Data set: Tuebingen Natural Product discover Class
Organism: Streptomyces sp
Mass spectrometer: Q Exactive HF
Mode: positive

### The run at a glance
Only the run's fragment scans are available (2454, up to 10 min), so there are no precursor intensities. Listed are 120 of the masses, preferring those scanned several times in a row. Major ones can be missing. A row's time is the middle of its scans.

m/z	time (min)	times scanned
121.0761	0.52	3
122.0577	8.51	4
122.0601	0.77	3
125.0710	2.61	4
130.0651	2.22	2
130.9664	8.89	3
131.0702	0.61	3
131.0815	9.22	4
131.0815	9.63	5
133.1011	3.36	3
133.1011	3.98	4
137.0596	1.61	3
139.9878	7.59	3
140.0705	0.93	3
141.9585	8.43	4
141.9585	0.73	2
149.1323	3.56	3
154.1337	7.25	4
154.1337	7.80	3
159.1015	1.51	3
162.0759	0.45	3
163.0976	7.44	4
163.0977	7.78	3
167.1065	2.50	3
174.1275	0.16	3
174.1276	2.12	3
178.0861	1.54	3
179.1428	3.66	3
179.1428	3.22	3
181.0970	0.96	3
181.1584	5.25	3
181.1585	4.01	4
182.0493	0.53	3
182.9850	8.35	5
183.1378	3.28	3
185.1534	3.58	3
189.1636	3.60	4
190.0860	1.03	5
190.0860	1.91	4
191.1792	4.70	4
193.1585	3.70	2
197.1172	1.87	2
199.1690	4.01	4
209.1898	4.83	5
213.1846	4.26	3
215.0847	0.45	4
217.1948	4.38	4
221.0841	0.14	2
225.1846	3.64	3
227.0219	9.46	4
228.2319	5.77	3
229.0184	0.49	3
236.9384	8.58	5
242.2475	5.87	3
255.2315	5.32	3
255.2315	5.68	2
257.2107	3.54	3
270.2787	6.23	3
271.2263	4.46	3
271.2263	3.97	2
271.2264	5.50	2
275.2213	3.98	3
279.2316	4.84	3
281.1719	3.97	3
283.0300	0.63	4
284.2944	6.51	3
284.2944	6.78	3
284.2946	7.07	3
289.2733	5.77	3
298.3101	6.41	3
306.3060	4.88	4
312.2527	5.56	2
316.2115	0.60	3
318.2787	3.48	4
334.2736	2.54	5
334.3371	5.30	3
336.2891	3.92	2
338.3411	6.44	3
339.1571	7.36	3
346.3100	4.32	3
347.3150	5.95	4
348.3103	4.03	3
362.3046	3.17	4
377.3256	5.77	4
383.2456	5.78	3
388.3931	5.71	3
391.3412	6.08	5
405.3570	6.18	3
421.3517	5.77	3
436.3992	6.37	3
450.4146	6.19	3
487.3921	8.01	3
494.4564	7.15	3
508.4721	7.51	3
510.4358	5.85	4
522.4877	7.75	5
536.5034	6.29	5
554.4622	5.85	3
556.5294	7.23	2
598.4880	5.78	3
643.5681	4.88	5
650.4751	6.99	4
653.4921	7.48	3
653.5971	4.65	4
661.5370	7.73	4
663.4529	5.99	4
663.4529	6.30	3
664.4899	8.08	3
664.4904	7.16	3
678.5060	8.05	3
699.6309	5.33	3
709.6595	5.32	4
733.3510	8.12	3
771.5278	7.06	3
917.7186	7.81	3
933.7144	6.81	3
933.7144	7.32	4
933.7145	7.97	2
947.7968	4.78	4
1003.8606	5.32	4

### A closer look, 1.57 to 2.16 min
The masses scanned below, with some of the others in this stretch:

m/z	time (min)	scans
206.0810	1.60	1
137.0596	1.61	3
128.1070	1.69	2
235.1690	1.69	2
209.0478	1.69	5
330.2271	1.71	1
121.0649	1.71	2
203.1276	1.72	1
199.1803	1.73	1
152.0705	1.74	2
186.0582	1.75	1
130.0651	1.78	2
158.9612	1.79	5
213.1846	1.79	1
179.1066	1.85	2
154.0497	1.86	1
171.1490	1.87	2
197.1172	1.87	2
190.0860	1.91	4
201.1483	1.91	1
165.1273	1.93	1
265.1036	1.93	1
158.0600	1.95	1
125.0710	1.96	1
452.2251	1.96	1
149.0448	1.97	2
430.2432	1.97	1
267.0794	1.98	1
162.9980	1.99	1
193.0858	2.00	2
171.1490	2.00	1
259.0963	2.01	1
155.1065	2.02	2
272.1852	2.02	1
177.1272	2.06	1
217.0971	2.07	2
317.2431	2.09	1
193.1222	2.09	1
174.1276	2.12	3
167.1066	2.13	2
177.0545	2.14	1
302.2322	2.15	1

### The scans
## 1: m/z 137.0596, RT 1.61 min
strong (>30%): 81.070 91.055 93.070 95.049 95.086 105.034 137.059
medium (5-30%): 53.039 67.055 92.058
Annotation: Composition C8H9O2+; not identified further. Confidence 1.00. Class: Benzene and substituted derivatives.
Peak assignments:
- m/z 53.039 C4H5+ (C4H4O2 lost)
- m/z 67.055 C5H7+ (C3H2O2 lost)
- m/z 81.070 C6H9+ (C2O2 lost)
- m/z 91.055 C7H7+ (CH2O2 lost)
- m/z 93.070 C7H9+ (CO2 lost)
- m/z 95.049 C6H7O+ (C2H2O lost)
- m/z 105.034 C7H5O+ (CH4O lost)
- m/z 137.059 precursor

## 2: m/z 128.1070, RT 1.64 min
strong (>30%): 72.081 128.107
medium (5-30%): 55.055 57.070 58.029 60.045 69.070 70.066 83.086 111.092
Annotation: Composition C7H14NO+; not identified further. Confidence 0.97.
Peak assignments:
- m/z 55.055 C4H7+ (C3H7NO lost)
- m/z 57.070 C4H9+ (C3H5NO lost)
- m/z 58.029 C2H4NO+ (C5H10 lost)
- m/z 60.045 C2H6NO+ (C5H8 lost)
- m/z 69.070 C5H9+ (C2H5NO lost)
- m/z 70.066 C4H8N+ (C3H6O lost)
- m/z 72.081 C4H10N+ (C3H4O lost)
- m/z 83.086 C6H11+ (CH3NO lost)
- m/z 128.107 precursor

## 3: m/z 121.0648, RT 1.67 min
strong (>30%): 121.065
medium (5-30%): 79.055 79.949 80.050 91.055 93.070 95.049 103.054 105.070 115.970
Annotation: Composition C8H9O+; not identified further. Confidence 1.00.
Peak assignments:
- m/z 79.055 C6H7+ (C2H2O lost)
- m/z 91.055 C7H7+ (CH2O lost)
- m/z 93.070 C7H9+ (CO lost)
- m/z 95.049 C6H7O+ (C2H2 lost)
- m/z 103.054 C8H7+ (H2O lost)
- m/z 121.065 precursor

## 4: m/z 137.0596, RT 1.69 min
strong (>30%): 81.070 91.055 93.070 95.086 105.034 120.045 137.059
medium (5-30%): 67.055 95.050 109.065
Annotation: Composition C8H9O2+; not identified further. Confidence 1.00.
Peak assignments:
- m/z 67.055 C5H7+ (C3H2O2 lost)
- m/z 81.070 C6H9+ (C2O2 lost)
- m/z 91.055 C7H7+ (CH2O2 lost)
- m/z 93.070 C7H9+ (CO2 lost)
- m/z 95.050 C6H7O+ (C2H2O lost)
- m/z 105.034 C7H5O+ (CH4O lost)
- m/z 109.065 C7H9O+ (CO lost)
- m/z 137.059 precursor

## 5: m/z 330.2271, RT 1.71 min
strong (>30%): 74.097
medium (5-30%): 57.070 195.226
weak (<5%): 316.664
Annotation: Composition C17H32NO5+; not identified further. Confidence 0.95.
Peak assignments:
- m/z 57.070 C4H9+
- m/z 74.097 C4H12N+

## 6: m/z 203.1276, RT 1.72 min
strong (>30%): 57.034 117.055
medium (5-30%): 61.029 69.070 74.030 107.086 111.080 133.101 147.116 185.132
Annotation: C10H19O4+; most likely C10H18O4 as [M+H]+. No structure assigned. Confidence 0.71.
Peak assignments:
- m/z 57.034 C3H5O+ (C7H14O3 lost)
- m/z 61.029 C2H5O2+ (C8H14O2 lost)
- m/z 69.070 C5H9+ (C5H10O4 lost)
- m/z 107.086 C8H11+
- m/z 111.080 C7H11O+ (C3H8O3 lost)
- m/z 117.055 C5H9O3+ (C5H10O lost)
Ranked candidates for C10H18O4 [M+H]+:
- (2-methyl-2-propyl-1,3-dioxolan-4-yl)methyl acetate, CCCC1(C)OCC(COC(C)=O)O1 (6%)
- (2,2-diethyl-1,3-dioxolan-4-yl)methyl acetate, CCC1(CC)OCC(COC(C)=O)O1 (5%)
- CC(=O)OCC1COC(CC(C)C)O1 (in silico) (3%)
- not listed (86%)

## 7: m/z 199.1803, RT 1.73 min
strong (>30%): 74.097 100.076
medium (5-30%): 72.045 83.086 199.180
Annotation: C11H23N2O+; most likely C11H22N2O as [M+H]+. No structure assigned. Confidence 0.96.
Peak assignments:
- m/z 72.045 C3H6NO+ (C8H17N lost)
- m/z 74.097 C4H12N+ (C7H11NO lost)
- m/z 83.086 C6H11+ (C5H12N2O lost)
- m/z 100.076 C5H10NO+ (C6H13N lost)
- m/z 199.180 precursor
Ranked candidates for C11H22N2O [M+H]+:
- 3-cyclohexyl-1,1-diethylurea, CCN(CC)C(=O)NC1CCCCC1 (20%)
- not listed (80%)

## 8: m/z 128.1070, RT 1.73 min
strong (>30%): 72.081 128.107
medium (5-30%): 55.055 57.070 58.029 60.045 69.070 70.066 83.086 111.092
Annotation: Composition C7H14NO+; not identified further. Confidence 0.98.
Peak assignments:
- m/z 55.055 C4H7+ (C3H7NO lost)
- m/z 57.070 C4H9+ (C3H5NO lost)
- m/z 58.029 C2H4NO+ (C5H10 lost)
- m/z 60.045 C2H6NO+ (C5H8 lost)
- m/z 69.070 C5H9+ (C2H5NO lost)
- m/z 70.066 C4H8N+ (C3H6O lost)
- m/z 72.081 C4H10N+ (C3H4O lost)
- m/z 83.086 C6H11+ (CH3NO lost)
- m/z 128.107 precursor

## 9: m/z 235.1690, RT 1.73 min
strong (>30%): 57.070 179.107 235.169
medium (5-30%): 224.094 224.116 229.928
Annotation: C15H23O2+; most likely C15H22O2 as [M+H]+. No structure assigned. Confidence 0.92.
Peak assignments:
- m/z 57.070 C4H9+ (C11H14O2 lost)
- m/z 179.107 C11H15O2+ (C4H8 lost)
- m/z 235.169 precursor
Ranked candidates for C15H22O2 [M+H]+:
- 3,5-Ditert-butyl-4-hydroxybenzaldehyde, CC(C)(C)c1cc(C=O)cc(C(C)(C)C)c1O (34%)
- 3,5-Di-tert-butylsalicylaldehyde, CC(C)(C)c1cc(C=O)c(O)c(C(C)(C)C)c1 (4%)
- not listed (62%)

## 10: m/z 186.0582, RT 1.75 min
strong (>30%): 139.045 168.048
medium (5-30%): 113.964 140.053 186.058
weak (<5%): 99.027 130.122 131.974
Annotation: C8H12NO2S+; most likely C8H11NO2S as [M+H]+. No structure assigned. Confidence 0.95.
Peak assignments:
- m/z 99.027 C5H7S+ (C3H5NO2 lost)
- m/z 113.964 C3NO2S+ (C5H12 lost)
- m/z 139.045 C7H9NS+•
- m/z 140.053 C7H10NS+ (CH2O2 lost)
- m/z 168.048 C8H10NOS+ (H2O lost)
- m/z 186.058 precursor

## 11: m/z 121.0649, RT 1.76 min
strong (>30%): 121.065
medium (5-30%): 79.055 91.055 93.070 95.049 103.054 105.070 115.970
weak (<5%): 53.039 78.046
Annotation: Composition C8H9O+; not identified further. Confidence 1.00.
Peak assignments:
- m/z 53.039 C4H5+ (C4H4O lost)
- m/z 78.046 C6H6+•
- m/z 79.055 C6H7+ (C2H2O lost)
- m/z 91.055 C7H7+ (CH2O lost)
- m/z 93.070 C7H9+ (CO lost)
- m/z 95.049 C6H7O+ (C2H2 lost)
- m/z 103.054 C8H7+ (H2O lost)
- m/z 121.065 precursor

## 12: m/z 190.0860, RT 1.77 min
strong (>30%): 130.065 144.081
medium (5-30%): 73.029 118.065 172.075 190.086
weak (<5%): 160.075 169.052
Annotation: C11H12NO2+; most likely C11H11NO2 as [M+H]+. No structure assigned. Confidence 0.91.
Peak assignments:
- m/z 73.029 C3H5O2+ (C8H7N lost)
- m/z 118.065 C8H8N+ (C3H4O2 lost)
- m/z 130.065 C9H8N+ (C2H4O2 lost)
- m/z 144.081 C10H10N+ (CH2O2 lost)
- m/z 160.075 C10H10NO+ (CH2O lost)
- m/z 172.075 C11H10NO+ (H2O lost)
- m/z 190.086 precursor
Ranked candidates for C11H11NO2 [M+H]+:
- 2-hydroxy-3-(1H-indol-3-yl)propanal, O=CC(O)Cc1c[nH]c2ccccc12 (25%)
- 2-hydroxy-3-(1H-indol-2-yl)propanal, O=CC(O)Cc1cc2ccccc2[nH]1 (5%)
- not listed (70%)

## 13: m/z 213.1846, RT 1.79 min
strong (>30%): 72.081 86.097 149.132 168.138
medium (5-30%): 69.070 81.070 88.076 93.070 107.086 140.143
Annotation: By mass alone: 168.138 C10H18NO+, 140.143 C9H18N+, 81.070 C6H9+, 69.070 C5H9+.

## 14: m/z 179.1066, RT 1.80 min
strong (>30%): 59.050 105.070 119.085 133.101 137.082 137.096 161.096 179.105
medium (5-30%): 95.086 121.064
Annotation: Composition C11H15O2+; not identified further. May be an in-source fragment. Confidence 1.00.
Peak assignments:
- m/z 59.050 C3H7O+ (C8H8O lost)
- m/z 95.086 C7H11+ (C4H4O2 lost)
- m/z 105.070 C8H9+ (C3H6O2 lost)
- m/z 119.085 C9H11+ (C2H4O2 lost)
- m/z 133.101 C10H13+ (CH2O2 lost)
- m/z 137.096 C9H13O+ (C2H2O lost)
- m/z 161.096 C11H13O+ (H2O lost)
- m/z 179.105 precursor

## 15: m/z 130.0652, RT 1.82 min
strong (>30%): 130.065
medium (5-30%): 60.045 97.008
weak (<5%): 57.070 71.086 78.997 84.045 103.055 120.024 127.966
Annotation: Composition C9H8N+; not identified further. May be an in-source fragment.

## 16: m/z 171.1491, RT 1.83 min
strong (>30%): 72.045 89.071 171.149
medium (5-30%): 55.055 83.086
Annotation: C9H19N2O+; most likely C9H18N2O as [M+H]+. No structure assigned. Confidence 0.90.
Peak assignments:
- m/z 55.055 C4H7+ (C5H12N2O lost)
- m/z 72.045 C3H6NO+ (C6H13N lost)
- m/z 83.086 C6H11+ (C3H8N2O lost)
- m/z 89.071 C3H9N2O+ (C6H10 lost)
- m/z 171.149 precursor
Ranked candidates for C9H18N2O [M+H]+:
- 3-Cyclohexyl-1,1-dimethylurea, CN(C)C(=O)NC1CCCCC1 (28%)
- not listed (72%)

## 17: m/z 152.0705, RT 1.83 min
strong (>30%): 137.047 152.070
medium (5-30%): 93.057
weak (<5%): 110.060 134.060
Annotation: Composition C8H10NO2+; not identified further. Confidence 1.00. Class: Benzene and substituted derivatives.
Peak assignments:
- m/z 110.060 C6H8NO+ (C2H2O lost)
- m/z 134.060 C8H8NO+ (H2O lost)
- m/z 137.047 C7H7NO2+•
- m/z 152.070 precursor

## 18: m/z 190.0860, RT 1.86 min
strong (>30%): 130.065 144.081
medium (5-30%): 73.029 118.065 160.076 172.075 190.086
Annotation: Level 3: related to the [M+H]+ ion of Indolelactic acid, O=C(O)C(O)Cc1c[nH]c2ccccc12, with -O (-15.9949 Da). So [M+H]+ of C11H11NO2. Treat the relationship as a lead only.
Peak assignments:
- m/z 118.065 C8H8N+ (C3H4O2 lost)
- m/z 130.065 C9H8N+ (C2H4O2 lost)
- m/z 144.081 C10H10N+ (CH2O2 lost)
- m/z 160.076 C10H10NO+ (CH2O lost)
- m/z 172.075 C11H10NO+ (H2O lost)
- m/z 190.086 precursor

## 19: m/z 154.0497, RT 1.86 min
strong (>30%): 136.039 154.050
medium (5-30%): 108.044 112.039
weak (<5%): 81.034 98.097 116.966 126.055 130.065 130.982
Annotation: C7H8NO3+; most likely C7H7NO3 as [M+H]+. No structure assigned. Confidence 0.91.
Peak assignments:
- m/z 81.034 C5H5O+ (C2H3NO2 lost)
- m/z 108.044 C6H6NO+ (CH2O2 lost)
- m/z 112.039 C5H6NO2+ (C2H2O lost)
- m/z 126.055 C6H8NO2+ (CO lost)
- m/z 136.039 C7H6NO2+ (H2O lost)
- m/z 154.050 precursor
Ranked candidates for C7H7NO3 [M+H]+:
- 5-Aminosalicylic acid, Nc1ccc(O)c(C(=O)O)c1 (23%)
- 2-Amino-5-hydroxybenzoic acid, Nc1ccc(O)cc1C(=O)O (9%)
- 3-Hydroxyanthranilic acid, Nc1c(O)cccc1C(=O)O (5%)
- not listed (63%)

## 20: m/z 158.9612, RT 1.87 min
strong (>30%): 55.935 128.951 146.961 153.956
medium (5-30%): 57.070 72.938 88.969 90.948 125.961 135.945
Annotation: Likely inorganic or metal-containing ion. Confidence 0.80.

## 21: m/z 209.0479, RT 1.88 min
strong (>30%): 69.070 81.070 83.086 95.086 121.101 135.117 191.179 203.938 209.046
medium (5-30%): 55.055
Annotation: Likely inorganic or metal-containing ion. A better scan would help confirm this. Confidence 0.78.

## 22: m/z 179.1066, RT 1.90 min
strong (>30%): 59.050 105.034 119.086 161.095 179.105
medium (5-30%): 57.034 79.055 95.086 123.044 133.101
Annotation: Composition C11H15O2+; not identified further. May be an in-source fragment. Confidence 1.00.
Peak assignments:
- m/z 57.034 C3H5O+ (C8H10O lost)
- m/z 59.050 C3H7O+ (C8H8O lost)
- m/z 79.055 C6H7+ (C5H8O2 lost)
- m/z 95.086 C7H11+ (C4H4O2 lost)
- m/z 105.034 C7H5O+ (C4H10O lost)
- m/z 119.086 C9H11+ (C2H4O2 lost)
- m/z 123.044 C7H7O2+ (C4H8 lost)
- m/z 133.101 C10H13+ (CH2O2 lost)
- m/z 179.105 precursor

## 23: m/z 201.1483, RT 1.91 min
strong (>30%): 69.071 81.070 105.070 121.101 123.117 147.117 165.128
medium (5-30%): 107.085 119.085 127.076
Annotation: C11H21O3+; most likely C11H20O3 as [M+H]+. No structure assigned. Confidence 0.85.
Peak assignments:
- m/z 69.071 C5H9+ (C6H12O3 lost)
- m/z 81.070 C6H9+ (C5H12O3 lost)
- m/z 105.070 C8H9+
- m/z 107.085 C8H11+
- m/z 119.085 C9H11+
- m/z 121.101 C9H13+
- m/z 123.117 C9H15+ (C2H6O3 lost)
- m/z 127.076 C7H11O2+ (C4H10O lost)
- m/z 147.117 C11H15+ (3 H2O lost)
- m/z 165.128 C11H17O+ (2 H2O lost)

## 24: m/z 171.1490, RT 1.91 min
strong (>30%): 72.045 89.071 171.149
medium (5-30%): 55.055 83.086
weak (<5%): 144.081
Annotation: C9H19N2O+; most likely C9H18N2O as [M+H]+. No structure assigned. Confidence 0.90.
Peak assignments:
- m/z 55.055 C4H7+ (C5H12N2O lost)
- m/z 72.045 C3H6NO+ (C6H13N lost)
- m/z 83.086 C6H11+ (C3H8N2O lost)
- m/z 89.071 C3H9N2O+ (C6H10 lost)
- m/z 171.149 precursor
Ranked candidates for C9H18N2O [M+H]+:
- 3-Cyclohexyl-1,1-dimethylurea, CN(C)C(=O)NC1CCCCC1 (28%)
- not listed (72%)

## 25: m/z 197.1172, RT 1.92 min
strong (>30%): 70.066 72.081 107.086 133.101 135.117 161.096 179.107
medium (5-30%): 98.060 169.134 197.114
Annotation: Mass differences fit H2O to 179.107, 2 H2O to 161.096, CH2O2 + H2O to 133.101. By mass alone: 135.117 C10H15+, 133.101 C10H13+, 107.086 C8H11+, 72.081 C4H10N+.

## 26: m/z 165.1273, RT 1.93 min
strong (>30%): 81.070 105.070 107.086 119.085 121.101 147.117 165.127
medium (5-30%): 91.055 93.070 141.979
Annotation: Composition C11H17O+; not identified further. Confidence 1.00. Class: Organooxygen compounds.
Peak assignments:
- m/z 81.070 C6H9+ (C5H8O lost)
- m/z 91.055 C7H7+ (C4H10O lost)
- m/z 93.070 C7H9+ (C4H8O lost)
- m/z 105.070 C8H9+ (C3H8O lost)
- m/z 107.086 C8H11+ (C3H6O lost)
- m/z 119.085 C9H11+ (C2H6O lost)
- m/z 121.101 C9H13+ (C2H4O lost)
- m/z 147.117 C11H15+ (H2O lost)
- m/z 165.127 precursor

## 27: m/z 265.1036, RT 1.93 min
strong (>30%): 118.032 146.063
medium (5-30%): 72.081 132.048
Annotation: C10H21N2O2S2+; most likely C10H20N2O2S2 as [M+H]+. No structure assigned. Confidence 0.73.
Peak assignments:
- m/z 72.081 C4H10N+ (C6H11NO2S2 lost)
- m/z 118.032 C4H8NOS+ (C6H13NOS lost)
- m/z 132.048 C5H10NOS+ (C5H11NOS lost)
- m/z 146.063 C6H12NOS+ (C4H9NOS lost)
Ranked candidates for C10H20N2O2S2 [M+H]+:
- CCN(CCN(CC)C(=O)CS)C(=O)CS (in silico) (13%)
- not listed (87%)

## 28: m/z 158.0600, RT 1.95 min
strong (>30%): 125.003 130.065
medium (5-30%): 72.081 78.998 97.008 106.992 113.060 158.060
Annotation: Tentatively Indole-3-acetic acid, O=C(O)Cc1c[nH]c2ccccc12 (C10H9NO2, [M+H-H2O]+).

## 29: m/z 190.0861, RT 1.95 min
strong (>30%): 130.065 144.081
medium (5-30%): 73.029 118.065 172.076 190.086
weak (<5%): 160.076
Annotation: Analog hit: Indolelactic acid | O=C(O)C(O)Cc1c[nH]c2ccccc12 | [M+H]+ | delta -15.9949 | -O. Formula C11H11NO2, [M+H]+. The formula is firmer than the structure.
Peak assignments:
- m/z 118.065 C8H8N+ (C3H4O2 lost)
- m/z 130.065 C9H8N+ (C2H4O2 lost)
- m/z 144.081 C10H10N+ (CH2O2 lost)
- m/z 160.076 C10H10NO+ (CH2O lost)
- m/z 172.076 C11H10NO+ (H2O lost)
- m/z 190.086 precursor

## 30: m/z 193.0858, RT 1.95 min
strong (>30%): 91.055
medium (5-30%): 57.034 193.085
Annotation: Composition C11H13O3+; not identified further. Confidence 1.00.
Peak assignments:
- m/z 57.034 C3H5O+ (C8H8O2 lost)
- m/z 91.055 C7H7+ (C4H6O3 lost)
- m/z 193.085 precursor

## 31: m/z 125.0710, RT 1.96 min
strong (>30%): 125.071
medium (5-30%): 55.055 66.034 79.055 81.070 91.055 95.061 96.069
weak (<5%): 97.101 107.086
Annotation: C6H9N2O+; most likely C6H8N2O as [M+H]+. No structure assigned. Confidence 0.85.
Peak assignments:
- m/z 55.055 C4H7+ (C2H2N2O lost)
- m/z 66.034 C4H4N+ (C2H5NO lost)
- m/z 95.061 C5H7N2+ (CH2O lost)
- m/z 125.071 precursor

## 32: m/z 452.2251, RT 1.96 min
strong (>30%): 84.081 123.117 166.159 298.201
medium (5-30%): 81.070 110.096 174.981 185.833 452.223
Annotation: Tentatively COC(=O)CCC(=O)OCCN1C(C)(C)CC(OC(=O)CCC(=O)OC)CC1(C)C (C21H35NO8, [M+Na]+). Confidence 0.52.
Peak assignments:
- m/z 81.070 C6H9+
- m/z 84.081 C5H10N+
- m/z 110.096 C7H12N+
- m/z 123.117 C9H15+
- m/z 166.159 C11H20N+
- m/z 298.201 C16H28NO4+ (C5H7NaO4 lost)
- m/z 452.223 precursor
Ranked candidates for C21H35NO8 [M+Na]+:
- COC(=O)CCC(=O)OCCN1C(C)(C)CC(OC(=O)CCC(=O)OC)CC1(C)C (52%)
- not listed (48%)

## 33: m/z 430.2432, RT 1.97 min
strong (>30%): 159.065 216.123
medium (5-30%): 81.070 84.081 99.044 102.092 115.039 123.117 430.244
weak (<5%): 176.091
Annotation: Comes out with scan 32, and together they fit one molecule, C21H35NO8, as [M+Na]+ there and [M+H]+ here. Tentatively COC(=O)CCC(=O)OCCN1C(C)(C)CC(OC(=O)CCC(=O)OC)CC1(C)C (C21H35NO8, [M+H]+). Confidence 0.61. Class: Carboxylic acids and derivatives.
Peak assignments:
- m/z 81.070 C6H9+
- m/z 84.081 C5H10N+
- m/z 99.044 C5H7O2+
- m/z 102.092 C5H12NO+
- m/z 115.039 C5H7O3+
- m/z 123.117 C9H15+
- m/z 159.065 C7H11O4+
- m/z 176.091 C7H14NO4+
- m/z 216.123 C10H18NO4+
- m/z 430.244 precursor
Ranked candidates for C21H35NO8 [M+H]+:
- COC(=O)CCC(=O)OCCN1C(C)(C)CC(OC(=O)CCC(=O)OC)CC1(C)C (61%)
- not listed (39%)

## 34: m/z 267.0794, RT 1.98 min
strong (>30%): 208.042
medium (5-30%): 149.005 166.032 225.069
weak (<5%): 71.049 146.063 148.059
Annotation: C12H15N2O3S+; most likely C12H14N2O3S as [M+H]+. No structure assigned. Confidence 0.95.
Peak assignments:
- m/z 71.049 C4H7O+ (C8H8N2O2S lost)
- m/z 149.005 C8H5OS+ (C4H10N2O2 lost)
- m/z 166.032 C8H8NOS+ (C4H7NO2 lost)
- m/z 208.042 C10H10NO2S+ (C2H5NO lost)

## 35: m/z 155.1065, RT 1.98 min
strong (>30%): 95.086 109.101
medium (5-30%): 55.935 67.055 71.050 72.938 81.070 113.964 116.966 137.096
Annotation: Composition C9H15O2+; not identified further. Confidence 1.00.
Peak assignments:
- m/z 67.055 C5H7+ (C4H8O2 lost)
- m/z 71.050 C4H7O+ (C5H8O lost)
- m/z 81.070 C6H9+ (C3H6O2 lost)
- m/z 95.086 C7H11+ (C2H4O2 lost)
- m/z 109.101 C8H13+ (CH2O2 lost)
- m/z 137.096 C9H13O+ (H2O lost)

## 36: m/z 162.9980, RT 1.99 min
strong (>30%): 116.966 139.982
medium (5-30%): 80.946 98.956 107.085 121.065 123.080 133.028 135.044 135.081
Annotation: Likely inorganic or metal-containing ion. A better scan would help confirm this. Confidence 0.78.

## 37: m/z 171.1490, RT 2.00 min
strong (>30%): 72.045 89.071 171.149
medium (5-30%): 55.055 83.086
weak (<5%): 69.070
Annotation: C9H19N2O+; most likely C9H18N2O as [M+H]+. No structure assigned. Confidence 0.90.
Peak assignments:
- m/z 55.055 C4H7+ (C5H12N2O lost)
- m/z 69.070 C5H9+ (C4H10N2O lost)
- m/z 72.045 C3H6NO+ (C6H13N lost)
- m/z 83.086 C6H11+ (C3H8N2O lost)
- m/z 89.071 C3H9N2O+ (C6H10 lost)
- m/z 171.149 precursor
Ranked candidates for C9H18N2O [M+H]+:
- 3-Cyclohexyl-1,1-dimethylurea, CN(C)C(=O)NC1CCCCC1 (28%)
- not listed (72%)

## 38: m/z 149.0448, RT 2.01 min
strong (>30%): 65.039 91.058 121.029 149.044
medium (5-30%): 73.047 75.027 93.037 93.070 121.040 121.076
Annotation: By mass alone: 121.040 C6H5N2O+.

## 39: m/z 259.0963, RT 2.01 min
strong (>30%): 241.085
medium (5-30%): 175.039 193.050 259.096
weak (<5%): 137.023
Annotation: C15H15O4+; most likely C15H14O4 as [M+H]+. No structure assigned. Confidence 0.86.
Peak assignments:
- m/z 137.023 C7H5O3+ (C8H10O lost)
- m/z 175.039 C10H7O3+ (C5H8O lost)
- m/z 193.050 C10H9O4+ (C5H6 lost)
- m/z 241.085 C15H13O3+ (H2O lost)
- m/z 259.096 precursor

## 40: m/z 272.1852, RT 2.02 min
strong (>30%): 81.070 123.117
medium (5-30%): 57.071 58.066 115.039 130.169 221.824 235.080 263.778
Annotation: Composition C14H26NO4+; not identified further. Confidence 0.95.
Peak assignments:
- m/z 57.071 C4H9+
- m/z 58.066 C3H8N+
- m/z 81.070 C6H9+ (C8H17NO4 lost)
- m/z 115.039 C5H7O3+ (C9H19NO lost)
- m/z 123.117 C9H15+ (C5H11NO4 lost)

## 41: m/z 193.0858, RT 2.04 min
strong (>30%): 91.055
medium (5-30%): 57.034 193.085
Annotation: Composition C11H13O3+; not identified further. Confidence 1.00.
Peak assignments:
- m/z 57.034 C3H5O+ (C8H8O2 lost)
- m/z 91.055 C7H7+ (C4H6O3 lost)
- m/z 193.085 precursor

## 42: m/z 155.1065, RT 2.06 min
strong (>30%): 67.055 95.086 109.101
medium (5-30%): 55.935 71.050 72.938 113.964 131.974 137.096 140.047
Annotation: Composition C9H15O2+; not identified further. Confidence 1.00.
Peak assignments:
- m/z 67.055 C5H7+ (C4H8O2 lost)
- m/z 71.050 C4H7O+ (C5H8O lost)
- m/z 95.086 C7H11+ (C2H4O2 lost)
- m/z 109.101 C8H13+ (CH2O2 lost)
- m/z 137.096 C9H13O+ (H2O lost)
Ranked candidates:
- 5-pentyl-3H-furan-2-one, CCCCCC1=CCC(=O)O1 as [M+H]+ (9%)
- 4-oxononanoic acid, CCCCCC(=O)CCC(=O)O as [M+H-H2O]+ (6%)
- not listed (85%)

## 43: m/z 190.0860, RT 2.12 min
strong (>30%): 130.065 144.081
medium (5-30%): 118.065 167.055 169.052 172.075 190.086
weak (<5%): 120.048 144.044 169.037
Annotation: C11H12NO2+; most likely C11H11NO2 as [M+H]+. No structure assigned. Confidence 0.89. Class: Indoles and derivatives.
Peak assignments:
- m/z 118.065 C8H8N+ (C3H4O2 lost)
- m/z 130.065 C9H8N+ (C2H4O2 lost)
- m/z 144.044 C9H6NO+ (C2H6O lost)
- m/z 144.081 C10H10N+ (CH2O2 lost)
- m/z 190.086 precursor
Ranked candidates for C11H11NO2 [M+H]+:
- 2-hydroxy-3-(1H-indol-3-yl)propanal, O=CC(O)Cc1c[nH]c2ccccc12 (25%)
- 2-hydroxy-3-(1H-indol-2-yl)propanal, O=CC(O)Cc1cc2ccccc2[nH]1 (5%)
- not listed (70%)

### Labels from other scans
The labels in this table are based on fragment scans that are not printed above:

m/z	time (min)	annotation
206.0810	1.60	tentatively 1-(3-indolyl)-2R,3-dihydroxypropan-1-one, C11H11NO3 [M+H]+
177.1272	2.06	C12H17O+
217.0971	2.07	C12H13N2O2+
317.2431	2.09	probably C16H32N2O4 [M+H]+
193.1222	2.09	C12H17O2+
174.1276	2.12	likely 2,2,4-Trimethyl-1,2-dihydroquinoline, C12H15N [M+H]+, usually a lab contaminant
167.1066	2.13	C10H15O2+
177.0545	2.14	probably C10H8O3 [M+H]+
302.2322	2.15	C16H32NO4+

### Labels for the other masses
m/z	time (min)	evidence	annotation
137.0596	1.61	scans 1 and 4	C8H9O2+
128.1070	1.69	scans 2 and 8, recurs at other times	C7H14NO+ (perhaps background, or a peak's tail)
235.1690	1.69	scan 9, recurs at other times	probably C15H22O2 [M+H]+ (perhaps background, or a peak's tail)
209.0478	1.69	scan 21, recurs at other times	probably an inorganic or metal-containing ion (perhaps background, or a peak's tail)
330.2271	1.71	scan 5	C17H32NO5+
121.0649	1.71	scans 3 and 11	C8H9O+
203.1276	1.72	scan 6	probably C10H18O4 [M+H]+
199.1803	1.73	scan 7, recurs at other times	probably C11H22N2O [M+H]+ (perhaps background, or a peak's tail)
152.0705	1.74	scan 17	C8H10NO2+
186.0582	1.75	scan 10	probably C8H11NO2S [M+H]+
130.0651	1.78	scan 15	probably C9H8N+
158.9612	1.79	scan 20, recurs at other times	probably an inorganic or metal-containing ion (perhaps background, or a peak's tail)
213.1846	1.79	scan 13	unknown
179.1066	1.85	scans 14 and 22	C11H15O2+
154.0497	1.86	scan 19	probably C7H7NO3 [M+H]+
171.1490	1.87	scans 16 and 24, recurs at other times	probably C9H18N2O [M+H]+ (perhaps background, or a peak's tail)
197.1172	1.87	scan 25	unknown
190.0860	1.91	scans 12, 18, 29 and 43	probably C11H11NO2 [M+H]+
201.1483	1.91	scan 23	probably C11H20O3 [M+H]+
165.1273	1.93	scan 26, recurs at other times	C11H17O+ (perhaps background, or a peak's tail)
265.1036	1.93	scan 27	probably C10H20N2O2S2 [M+H]+
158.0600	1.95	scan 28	tentatively Indole-3-acetic acid, C10H9NO2 [M+H-H2O]+
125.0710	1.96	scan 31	probably C6H8N2O [M+H]+
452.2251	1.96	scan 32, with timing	probably [M+Na]+ of the molecule that gives 430.2432 (C21H35NO8), usually a lab contaminant
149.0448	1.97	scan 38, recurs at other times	unknown (perhaps background, or a peak's tail)
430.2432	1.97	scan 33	tentatively COC(=O)CCC(=O)OCCN1C(C)(C)CC(OC(=O)CCC(=O)OC)CC1(C)C, C21H35NO8 [M+H]+, usually a lab contaminant
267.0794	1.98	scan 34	probably C12H14N2O3S [M+H]+
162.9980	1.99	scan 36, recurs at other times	probably an inorganic or metal-containing ion (perhaps background, or a peak's tail)
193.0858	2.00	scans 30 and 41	C11H13O3+
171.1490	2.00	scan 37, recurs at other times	probably C9H18N2O [M+H]+ (perhaps background, or a peak's tail)
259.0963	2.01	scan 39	probably C15H14O4 [M+H]+
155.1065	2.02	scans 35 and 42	C9H15O2+
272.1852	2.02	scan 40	C14H26NO4+

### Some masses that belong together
- At 1.97 min, 2 masses probably come from one molecule, tentatively COC(=O)CCC(=O)OCCN1C(C)(C)CC(OC(=O)CCC(=O)OC)CC1(C)C (C21H35NO8), usually a lab contaminant: 430.2432 [M+H]+ and 452.2251 [M+Na]+.